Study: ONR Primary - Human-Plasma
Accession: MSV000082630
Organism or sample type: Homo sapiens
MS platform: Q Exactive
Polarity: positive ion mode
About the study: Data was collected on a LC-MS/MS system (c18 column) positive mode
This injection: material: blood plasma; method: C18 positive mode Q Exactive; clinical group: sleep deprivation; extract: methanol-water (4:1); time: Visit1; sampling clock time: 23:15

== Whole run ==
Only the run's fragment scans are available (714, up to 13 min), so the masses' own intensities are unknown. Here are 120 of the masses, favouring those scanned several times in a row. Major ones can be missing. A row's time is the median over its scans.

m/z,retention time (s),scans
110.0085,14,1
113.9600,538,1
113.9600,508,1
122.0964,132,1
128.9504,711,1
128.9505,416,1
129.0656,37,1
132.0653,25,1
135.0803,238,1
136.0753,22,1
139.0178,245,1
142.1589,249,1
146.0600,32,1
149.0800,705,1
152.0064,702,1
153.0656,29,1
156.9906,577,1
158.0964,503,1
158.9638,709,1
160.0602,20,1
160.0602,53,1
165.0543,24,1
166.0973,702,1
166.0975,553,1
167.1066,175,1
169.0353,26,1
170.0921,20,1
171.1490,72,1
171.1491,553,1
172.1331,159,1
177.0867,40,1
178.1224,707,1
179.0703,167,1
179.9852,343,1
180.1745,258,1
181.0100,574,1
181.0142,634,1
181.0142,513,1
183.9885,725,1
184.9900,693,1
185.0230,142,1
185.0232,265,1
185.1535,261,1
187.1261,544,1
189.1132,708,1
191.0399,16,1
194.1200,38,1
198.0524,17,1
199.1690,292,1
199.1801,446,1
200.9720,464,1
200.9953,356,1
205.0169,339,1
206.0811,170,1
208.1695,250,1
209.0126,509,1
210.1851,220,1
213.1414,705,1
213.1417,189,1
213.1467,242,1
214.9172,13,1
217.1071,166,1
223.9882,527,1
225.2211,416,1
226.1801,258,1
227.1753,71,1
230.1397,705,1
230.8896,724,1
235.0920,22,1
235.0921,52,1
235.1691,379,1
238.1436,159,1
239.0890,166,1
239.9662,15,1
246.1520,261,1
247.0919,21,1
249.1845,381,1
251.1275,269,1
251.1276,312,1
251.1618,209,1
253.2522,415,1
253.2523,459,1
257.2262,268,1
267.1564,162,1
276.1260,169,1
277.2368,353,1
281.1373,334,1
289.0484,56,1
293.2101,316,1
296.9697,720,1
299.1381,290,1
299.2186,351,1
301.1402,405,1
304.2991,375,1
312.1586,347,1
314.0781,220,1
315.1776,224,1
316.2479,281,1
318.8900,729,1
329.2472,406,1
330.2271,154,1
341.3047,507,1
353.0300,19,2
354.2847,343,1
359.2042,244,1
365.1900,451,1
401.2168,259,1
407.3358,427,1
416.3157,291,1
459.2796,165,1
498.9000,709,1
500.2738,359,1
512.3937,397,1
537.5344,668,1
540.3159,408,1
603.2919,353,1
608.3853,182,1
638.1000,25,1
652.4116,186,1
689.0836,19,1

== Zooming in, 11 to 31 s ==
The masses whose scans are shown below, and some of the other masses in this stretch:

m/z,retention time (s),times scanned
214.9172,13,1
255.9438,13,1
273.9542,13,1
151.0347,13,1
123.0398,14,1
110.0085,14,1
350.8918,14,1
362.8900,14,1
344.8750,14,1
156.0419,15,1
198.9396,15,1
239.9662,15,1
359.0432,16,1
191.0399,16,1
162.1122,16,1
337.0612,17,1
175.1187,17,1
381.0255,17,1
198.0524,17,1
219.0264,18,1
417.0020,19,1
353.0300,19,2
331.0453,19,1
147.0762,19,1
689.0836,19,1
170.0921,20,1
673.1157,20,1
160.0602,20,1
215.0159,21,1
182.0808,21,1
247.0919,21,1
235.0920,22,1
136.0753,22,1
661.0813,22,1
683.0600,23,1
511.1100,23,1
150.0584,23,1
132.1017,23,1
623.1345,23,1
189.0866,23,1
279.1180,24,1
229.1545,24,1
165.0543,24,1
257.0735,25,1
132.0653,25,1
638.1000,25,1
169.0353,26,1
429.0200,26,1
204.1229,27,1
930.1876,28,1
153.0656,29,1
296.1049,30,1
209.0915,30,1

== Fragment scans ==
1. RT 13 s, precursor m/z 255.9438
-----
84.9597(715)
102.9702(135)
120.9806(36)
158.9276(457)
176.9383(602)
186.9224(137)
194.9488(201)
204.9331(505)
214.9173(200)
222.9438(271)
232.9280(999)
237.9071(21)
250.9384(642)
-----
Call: Likely inorganic or metal-containing ion.

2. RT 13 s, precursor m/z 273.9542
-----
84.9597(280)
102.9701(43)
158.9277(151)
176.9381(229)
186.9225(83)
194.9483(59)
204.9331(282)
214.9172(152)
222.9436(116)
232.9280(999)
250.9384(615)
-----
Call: Likely inorganic or metal-containing ion.

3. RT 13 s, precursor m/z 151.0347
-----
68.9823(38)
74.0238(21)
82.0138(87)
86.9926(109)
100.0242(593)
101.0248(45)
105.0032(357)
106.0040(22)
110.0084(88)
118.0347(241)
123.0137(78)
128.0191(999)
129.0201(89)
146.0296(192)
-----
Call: Probably not a sample metabolite as such: magnesium adduct ion, MgC5H7N2O2+.

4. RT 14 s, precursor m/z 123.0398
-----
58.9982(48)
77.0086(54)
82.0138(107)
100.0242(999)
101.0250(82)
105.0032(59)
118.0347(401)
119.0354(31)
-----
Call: Probably not a sample metabolite as such: magnesium adduct ion, MgC4H7N2O+.

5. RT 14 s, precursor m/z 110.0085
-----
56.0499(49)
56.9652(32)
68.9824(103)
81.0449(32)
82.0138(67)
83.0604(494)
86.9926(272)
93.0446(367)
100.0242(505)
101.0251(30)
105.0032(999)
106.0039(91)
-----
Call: Probably not a sample metabolite as such: magnesium adduct ion, MgC3H4NO2+.

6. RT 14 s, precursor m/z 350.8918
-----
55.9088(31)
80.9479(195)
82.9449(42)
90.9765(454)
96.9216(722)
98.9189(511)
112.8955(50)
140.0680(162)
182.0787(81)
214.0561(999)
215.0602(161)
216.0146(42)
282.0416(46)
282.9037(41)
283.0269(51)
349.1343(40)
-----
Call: Likely inorganic or metal-containing ion.

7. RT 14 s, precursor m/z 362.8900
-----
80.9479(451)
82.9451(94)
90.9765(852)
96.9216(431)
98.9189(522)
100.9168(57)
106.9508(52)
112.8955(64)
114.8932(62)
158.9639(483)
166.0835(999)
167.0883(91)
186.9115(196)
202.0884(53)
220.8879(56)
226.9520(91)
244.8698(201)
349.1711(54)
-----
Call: Likely inorganic or metal-containing ion.

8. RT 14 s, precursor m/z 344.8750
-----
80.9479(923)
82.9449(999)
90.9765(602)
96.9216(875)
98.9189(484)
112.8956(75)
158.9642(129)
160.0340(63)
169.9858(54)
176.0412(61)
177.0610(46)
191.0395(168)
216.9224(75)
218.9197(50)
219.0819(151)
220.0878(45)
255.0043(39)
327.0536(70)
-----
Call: Likely inorganic or metal-containing ion.

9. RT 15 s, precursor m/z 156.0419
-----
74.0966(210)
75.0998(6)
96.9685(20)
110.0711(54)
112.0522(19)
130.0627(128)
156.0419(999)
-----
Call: Likely inorganic or metal-containing ion. A better scan would help confirm this.

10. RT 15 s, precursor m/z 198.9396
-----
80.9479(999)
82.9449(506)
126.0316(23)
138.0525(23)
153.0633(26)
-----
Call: Likely inorganic or metal-containing ion.

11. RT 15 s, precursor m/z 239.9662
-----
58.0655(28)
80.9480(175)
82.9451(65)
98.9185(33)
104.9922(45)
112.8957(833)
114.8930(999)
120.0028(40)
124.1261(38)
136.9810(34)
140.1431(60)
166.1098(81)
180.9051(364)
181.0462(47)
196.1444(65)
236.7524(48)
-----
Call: Likely inorganic or metal-containing ion.

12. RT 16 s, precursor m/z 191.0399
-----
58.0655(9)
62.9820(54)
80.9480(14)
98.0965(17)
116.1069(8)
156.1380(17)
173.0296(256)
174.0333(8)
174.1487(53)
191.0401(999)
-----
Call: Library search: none. No formula scored well. Mass differences fit H2O to 173.0296.

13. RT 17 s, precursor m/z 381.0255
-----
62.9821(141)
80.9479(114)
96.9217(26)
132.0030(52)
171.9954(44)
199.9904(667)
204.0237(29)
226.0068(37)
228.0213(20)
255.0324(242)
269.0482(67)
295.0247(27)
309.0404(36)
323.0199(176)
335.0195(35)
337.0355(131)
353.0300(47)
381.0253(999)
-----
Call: Best ion formula, uncertain: C14H10ClF4N2O4+.
Structure candidates for C14H9ClF4N2O4 [M+H]+, most likely first:
flufenpyr, Cc1c(C(F)(F)F)cnn(-c2cc(OCC(=O)O)c(Cl)cc2F)c1=O, p=23%
other, p=77%
Assigned peaks:
381.0253 precursor
353.0300 C13H10ClF4N2O3+
337.0355 C13H10ClF4N2O2+
335.0195 C13H8ClF4N2O2+
323.0199 C12H8ClF4N2O2+
309.0404 C12H10ClF4N2O+
269.0482 C12H9F2NO4+•
255.0324 C11H9ClFN2O2+

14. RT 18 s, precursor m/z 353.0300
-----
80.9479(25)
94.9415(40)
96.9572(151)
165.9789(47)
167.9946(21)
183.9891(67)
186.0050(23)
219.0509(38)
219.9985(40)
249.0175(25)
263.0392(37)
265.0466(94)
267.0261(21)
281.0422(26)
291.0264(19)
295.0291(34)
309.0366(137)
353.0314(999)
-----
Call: Probably not a sample metabolite as such: calcium adduct ion, CaC13H12N3O5Na+.

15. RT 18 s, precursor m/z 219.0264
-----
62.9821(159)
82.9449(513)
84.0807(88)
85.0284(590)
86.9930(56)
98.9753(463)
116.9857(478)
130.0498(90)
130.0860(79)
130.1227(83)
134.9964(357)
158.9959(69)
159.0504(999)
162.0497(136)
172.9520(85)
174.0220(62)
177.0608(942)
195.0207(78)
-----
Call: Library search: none. No formula scored well. Fragments with one fitting formula: 130.0498 C5H8NO3+, 85.0284 C4H5O2+.

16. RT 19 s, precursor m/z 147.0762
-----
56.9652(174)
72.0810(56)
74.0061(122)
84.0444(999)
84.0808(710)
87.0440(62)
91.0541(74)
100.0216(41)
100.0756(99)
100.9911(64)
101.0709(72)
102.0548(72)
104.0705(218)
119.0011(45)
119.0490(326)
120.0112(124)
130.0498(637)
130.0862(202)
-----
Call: Likely Glutamine, NC(=O)CCC(N)C(=O)O (C5H10N2O3, [M+H]+). Class: Carboxylic acids and derivatives.
Structure candidates for C5H10N2O3 [M+H]+, most likely first:
Glutamine, NC(=O)CCC(N)C(=O)O, p=80%
other, p=20%
Assigned peaks:
130.0498 C5H8NO3+
104.0705 C4H10NO2+
102.0548 C4H8NO2+
101.0709 C4H9N2O+
87.0440 C4H7O2+
84.0444 C4H6NO+
72.0810 C4H10N+

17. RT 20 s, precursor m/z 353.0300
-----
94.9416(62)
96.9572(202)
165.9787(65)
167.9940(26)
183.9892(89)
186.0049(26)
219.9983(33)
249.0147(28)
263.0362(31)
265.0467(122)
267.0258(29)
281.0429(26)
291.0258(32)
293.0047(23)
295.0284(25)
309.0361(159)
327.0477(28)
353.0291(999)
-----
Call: Probably not a sample metabolite as such: calcium adduct ion, CaC13H12N3O5Na+.

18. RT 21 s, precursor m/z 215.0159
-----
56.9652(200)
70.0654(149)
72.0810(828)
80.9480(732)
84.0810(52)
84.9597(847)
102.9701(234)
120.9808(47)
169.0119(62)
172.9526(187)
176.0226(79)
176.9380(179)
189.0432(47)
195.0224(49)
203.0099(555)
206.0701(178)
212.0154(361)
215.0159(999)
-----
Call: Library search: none. No formula scored well.

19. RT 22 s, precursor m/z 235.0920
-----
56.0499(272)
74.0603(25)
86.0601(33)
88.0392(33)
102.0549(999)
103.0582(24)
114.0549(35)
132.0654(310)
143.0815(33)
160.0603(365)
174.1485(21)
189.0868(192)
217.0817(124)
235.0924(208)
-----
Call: Likely Ethylenediaminetriacetic acid, O=C(O)CNCCN(CC(=O)O)CC(=O)O (C8H14N2O6, [M+H]+). Class: Carboxylic acids and derivatives.
Structure candidates for C8H14N2O6 [M+H]+, most likely first:
Ethylenediaminetriacetic acid, O=C(O)CNCCN(CC(=O)O)CC(=O)O, p=71%
other, p=29%
Assigned peaks:
235.0924 precursor
217.0817 C8H13N2O5+
189.0868 C7H13N2O4+
160.0603 C6H10NO4+ (*CCN(CC(=O)O)CC(=O)O)
132.0654 C5H10NO3+
102.0549 C4H8NO2+ (*CCNCC(=O)O)
56.0499 C3H6N+

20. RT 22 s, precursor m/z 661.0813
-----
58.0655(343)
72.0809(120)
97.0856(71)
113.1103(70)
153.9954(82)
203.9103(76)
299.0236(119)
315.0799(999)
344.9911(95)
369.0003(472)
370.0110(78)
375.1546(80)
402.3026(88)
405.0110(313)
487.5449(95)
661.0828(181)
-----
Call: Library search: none. No formula scored well. Fragments with one fitting formula: 72.0809 C4H10N+, 58.0655 C3H8N+.

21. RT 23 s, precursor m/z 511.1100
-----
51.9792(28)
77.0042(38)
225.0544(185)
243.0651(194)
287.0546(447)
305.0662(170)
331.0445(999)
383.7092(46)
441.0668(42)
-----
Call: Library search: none. Formula candidates: C18H24N4NaO10S+, score 0.12.

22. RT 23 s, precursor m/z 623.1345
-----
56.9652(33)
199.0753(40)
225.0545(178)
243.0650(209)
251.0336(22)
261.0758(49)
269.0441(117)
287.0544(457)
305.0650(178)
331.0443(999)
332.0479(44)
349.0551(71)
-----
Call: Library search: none. Formula candidates: C26H27N2O16+, score 0.37; C29H28NaO14+, score 0.22.

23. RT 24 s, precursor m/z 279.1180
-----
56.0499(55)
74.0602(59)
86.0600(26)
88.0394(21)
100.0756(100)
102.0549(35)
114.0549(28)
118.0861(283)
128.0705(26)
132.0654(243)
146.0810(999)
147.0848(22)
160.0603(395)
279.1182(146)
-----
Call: Likely Hydroxyethylethylenediaminetriacetic acid, O=C(O)CN(CCO)CCN(CC(=O)O)CC(=O)O (C10H18N2O7, [M+H]+). Class: Carboxylic acids and derivatives.
Structure candidates for C10H18N2O7 [M+H]+, most likely first:
Hydroxyethylethylenediaminetriacetic acid, O=C(O)CN(CCO)CCN(CC(=O)O)CC(=O)O, p=80%
other, p=20%
Assigned peaks:
279.1182 precursor
160.0603 C6H10NO4+ (*CCN(CC(=O)O)CC(=O)O)
146.0810 C6H12NO3+ (*CCN(CCO)CC(=O)O)
132.0654 C5H10NO3+ (*CN(CCO)CC(=O)O)
118.0861 C5H12NO2+
100.0756 C5H10NO+
74.0602 C3H8NO+
56.0499 C3H6N+

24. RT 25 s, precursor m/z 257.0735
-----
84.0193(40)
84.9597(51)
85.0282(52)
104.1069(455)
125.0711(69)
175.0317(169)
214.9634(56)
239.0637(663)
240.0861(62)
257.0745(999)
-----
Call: Comes out with scan 19, and the two masses fit one molecule, C8H14N2O6, as [M+H]+ there and [M+Na]+ here. That would make the ion C8H14N2NaO6+.
Structure candidates for C8H14N2O6 [M+Na]+, most likely first:
Ethylenediaminetriacetic acid, O=C(O)CNCCN(CC(=O)O)CC(=O)O, p=43%
other, p=57%
Assigned peaks:
257.0745 precursor
239.0637 C8H12N2NaO5+
175.0317 C3H8N2NaO5+
125.0711 C6H9N2O+
104.1069 C5H14NO+
85.0282 C4H5O2+

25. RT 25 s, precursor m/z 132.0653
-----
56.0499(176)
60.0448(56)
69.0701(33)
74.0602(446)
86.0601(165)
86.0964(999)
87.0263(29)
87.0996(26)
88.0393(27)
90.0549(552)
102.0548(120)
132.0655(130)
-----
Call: The ion is C5H10NO3+. May be an in-source fragment.
Assigned peaks:
132.0655 precursor
102.0548 C4H8NO2+
90.0549 C3H8NO2+
86.0601 C4H8NO+
74.0602 C3H8NO+
60.0448 C2H6NO+
56.0499 C3H6N+

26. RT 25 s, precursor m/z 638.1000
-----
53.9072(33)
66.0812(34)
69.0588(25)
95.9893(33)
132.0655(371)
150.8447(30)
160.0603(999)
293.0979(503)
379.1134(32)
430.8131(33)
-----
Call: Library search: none. No formula scored well. Fragments with one fitting formula: 160.0603 C6H10NO4+, 132.0655 C5H10NO3+.

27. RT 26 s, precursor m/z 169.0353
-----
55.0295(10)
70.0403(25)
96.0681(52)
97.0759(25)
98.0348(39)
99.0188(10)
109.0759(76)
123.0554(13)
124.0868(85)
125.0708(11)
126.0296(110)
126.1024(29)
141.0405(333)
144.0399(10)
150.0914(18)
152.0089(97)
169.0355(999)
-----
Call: Likely Uric acid, O=c1[nH]c(=O)c2[nH]c(O)nc2[nH]1 (C5H4N4O3, [M+H]+). Class: Imidazopyrimidines.
Structure candidates for C5H4N4O3 [M+H]+, most likely first:
Uric acid, O=c1[nH]c(=O)c2[nH]c(O)nc2[nH]1, p=87%
2,4-dihydro-1H-pyrazolo[4,3-d]pyrimidine-3,5,7-trione, O=c1[nH]c(=O)c2[nH][nH]c(=O)c2[nH]1, p=4%
other, p=9%
Assigned peaks:
169.0355 precursor
141.0405 C4H5N4O2+
126.0296 C4H4N3O2+
98.0348 C3H4N3O+

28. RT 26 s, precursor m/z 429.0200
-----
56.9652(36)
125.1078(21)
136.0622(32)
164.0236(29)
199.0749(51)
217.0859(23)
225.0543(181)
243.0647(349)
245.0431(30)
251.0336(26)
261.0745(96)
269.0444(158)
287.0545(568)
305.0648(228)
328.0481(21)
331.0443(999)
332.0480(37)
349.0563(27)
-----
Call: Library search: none. Formula candidates: C10H15N4O11P2+, score 0.70; C16H14O12P+, score 0.10. The first would be C10H14N4O11P2 as [M+H]+. If C10H15N4O11P2+: fragment formulas: 331.0443 C10H12N4O7P+, 305.0648 C9H14N4O6P+, 287.0545 C9H12N4O5P+, 269.0444 C7H15N2O5P2+, 261.0745 C8H14N4O4P+, 243.0647 C8H12N4O3P+. Mass differences fit H3PO4 to 331.0443.

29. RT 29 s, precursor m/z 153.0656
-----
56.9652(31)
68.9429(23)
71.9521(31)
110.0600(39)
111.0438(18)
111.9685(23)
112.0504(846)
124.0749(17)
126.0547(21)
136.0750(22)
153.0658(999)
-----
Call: Best ion formula, uncertain: C7H9N2O2+.

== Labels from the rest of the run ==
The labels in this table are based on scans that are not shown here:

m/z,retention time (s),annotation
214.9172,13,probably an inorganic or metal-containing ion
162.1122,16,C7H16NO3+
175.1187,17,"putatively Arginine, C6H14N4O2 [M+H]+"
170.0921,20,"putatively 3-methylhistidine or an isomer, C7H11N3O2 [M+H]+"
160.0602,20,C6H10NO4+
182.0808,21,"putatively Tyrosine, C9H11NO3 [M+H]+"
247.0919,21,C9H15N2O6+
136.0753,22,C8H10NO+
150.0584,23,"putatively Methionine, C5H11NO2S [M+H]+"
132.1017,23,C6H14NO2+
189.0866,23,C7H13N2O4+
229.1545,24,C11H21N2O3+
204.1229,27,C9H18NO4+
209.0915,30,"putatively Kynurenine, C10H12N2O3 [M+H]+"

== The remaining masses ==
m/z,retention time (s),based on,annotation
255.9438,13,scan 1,probably an inorganic or metal-containing ion
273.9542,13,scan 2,probably an inorganic or metal-containing ion
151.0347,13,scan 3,probably a magnesium adduct ion
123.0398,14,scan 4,probably a magnesium adduct ion
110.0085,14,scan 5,probably a magnesium adduct ion
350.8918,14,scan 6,probably an inorganic or metal-containing ion
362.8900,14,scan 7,probably an inorganic or metal-containing ion
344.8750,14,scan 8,probably an inorganic or metal-containing ion
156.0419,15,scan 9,probably an inorganic or metal-containing ion
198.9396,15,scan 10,probably an inorganic or metal-containing ion
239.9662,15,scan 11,probably an inorganic or metal-containing ion
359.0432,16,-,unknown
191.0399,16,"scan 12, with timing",probably [M+2Na-H]+ of the molecule that gives 147.0762 (likely Glutamine)
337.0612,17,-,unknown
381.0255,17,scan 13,tentatively C14H10ClF4N2O4+
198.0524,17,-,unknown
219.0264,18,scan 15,unknown
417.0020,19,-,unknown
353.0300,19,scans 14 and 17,probably a calcium adduct ion
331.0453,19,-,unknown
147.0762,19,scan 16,"likely Glutamine, C5H10N2O3 [M+H]+"
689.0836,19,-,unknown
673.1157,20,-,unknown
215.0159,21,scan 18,unknown
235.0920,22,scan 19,"likely Ethylenediaminetriacetic acid, C8H14N2O6 [M+H]+"
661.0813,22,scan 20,unknown
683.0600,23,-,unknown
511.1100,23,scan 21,unknown
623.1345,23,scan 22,unknown
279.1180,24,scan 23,"likely Hydroxyethylethylenediaminetriacetic acid, C10H18N2O7 [M+H]+, usually a lab contaminant"
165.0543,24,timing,probably [M+H-NH3]+ of the molecule that gives 182.0808 (putatively Tyrosine)
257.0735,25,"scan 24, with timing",probably [M+Na]+ of the molecule that gives 235.0920 (likely Ethylenediaminetriacetic acid)
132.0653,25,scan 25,C5H10NO3+
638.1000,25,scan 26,unknown
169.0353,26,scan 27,"likely Uric acid, C5H4N4O3 [M+H]+"
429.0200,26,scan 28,unknown
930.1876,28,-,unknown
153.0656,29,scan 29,tentatively C7H9N2O2+
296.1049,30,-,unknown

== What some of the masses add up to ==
- At 19 s, 2 masses probably come from one molecule, likely Glutamine (C5H10N2O3): 147.0762 [M+H]+ and 191.0399 [M+2Na-H]+.
- At 21 s, 2 masses probably come from one molecule, putatively Tyrosine (C9H11NO3): 182.0808 [M+H]+ and 165.0543 [M+H-NH3]+.
- At 22 s, 2 masses probably come from one molecule, likely Ethylenediaminetriacetic acid (C8H14N2O6): 235.0920 [M+H]+ and 257.0735 [M+Na]+.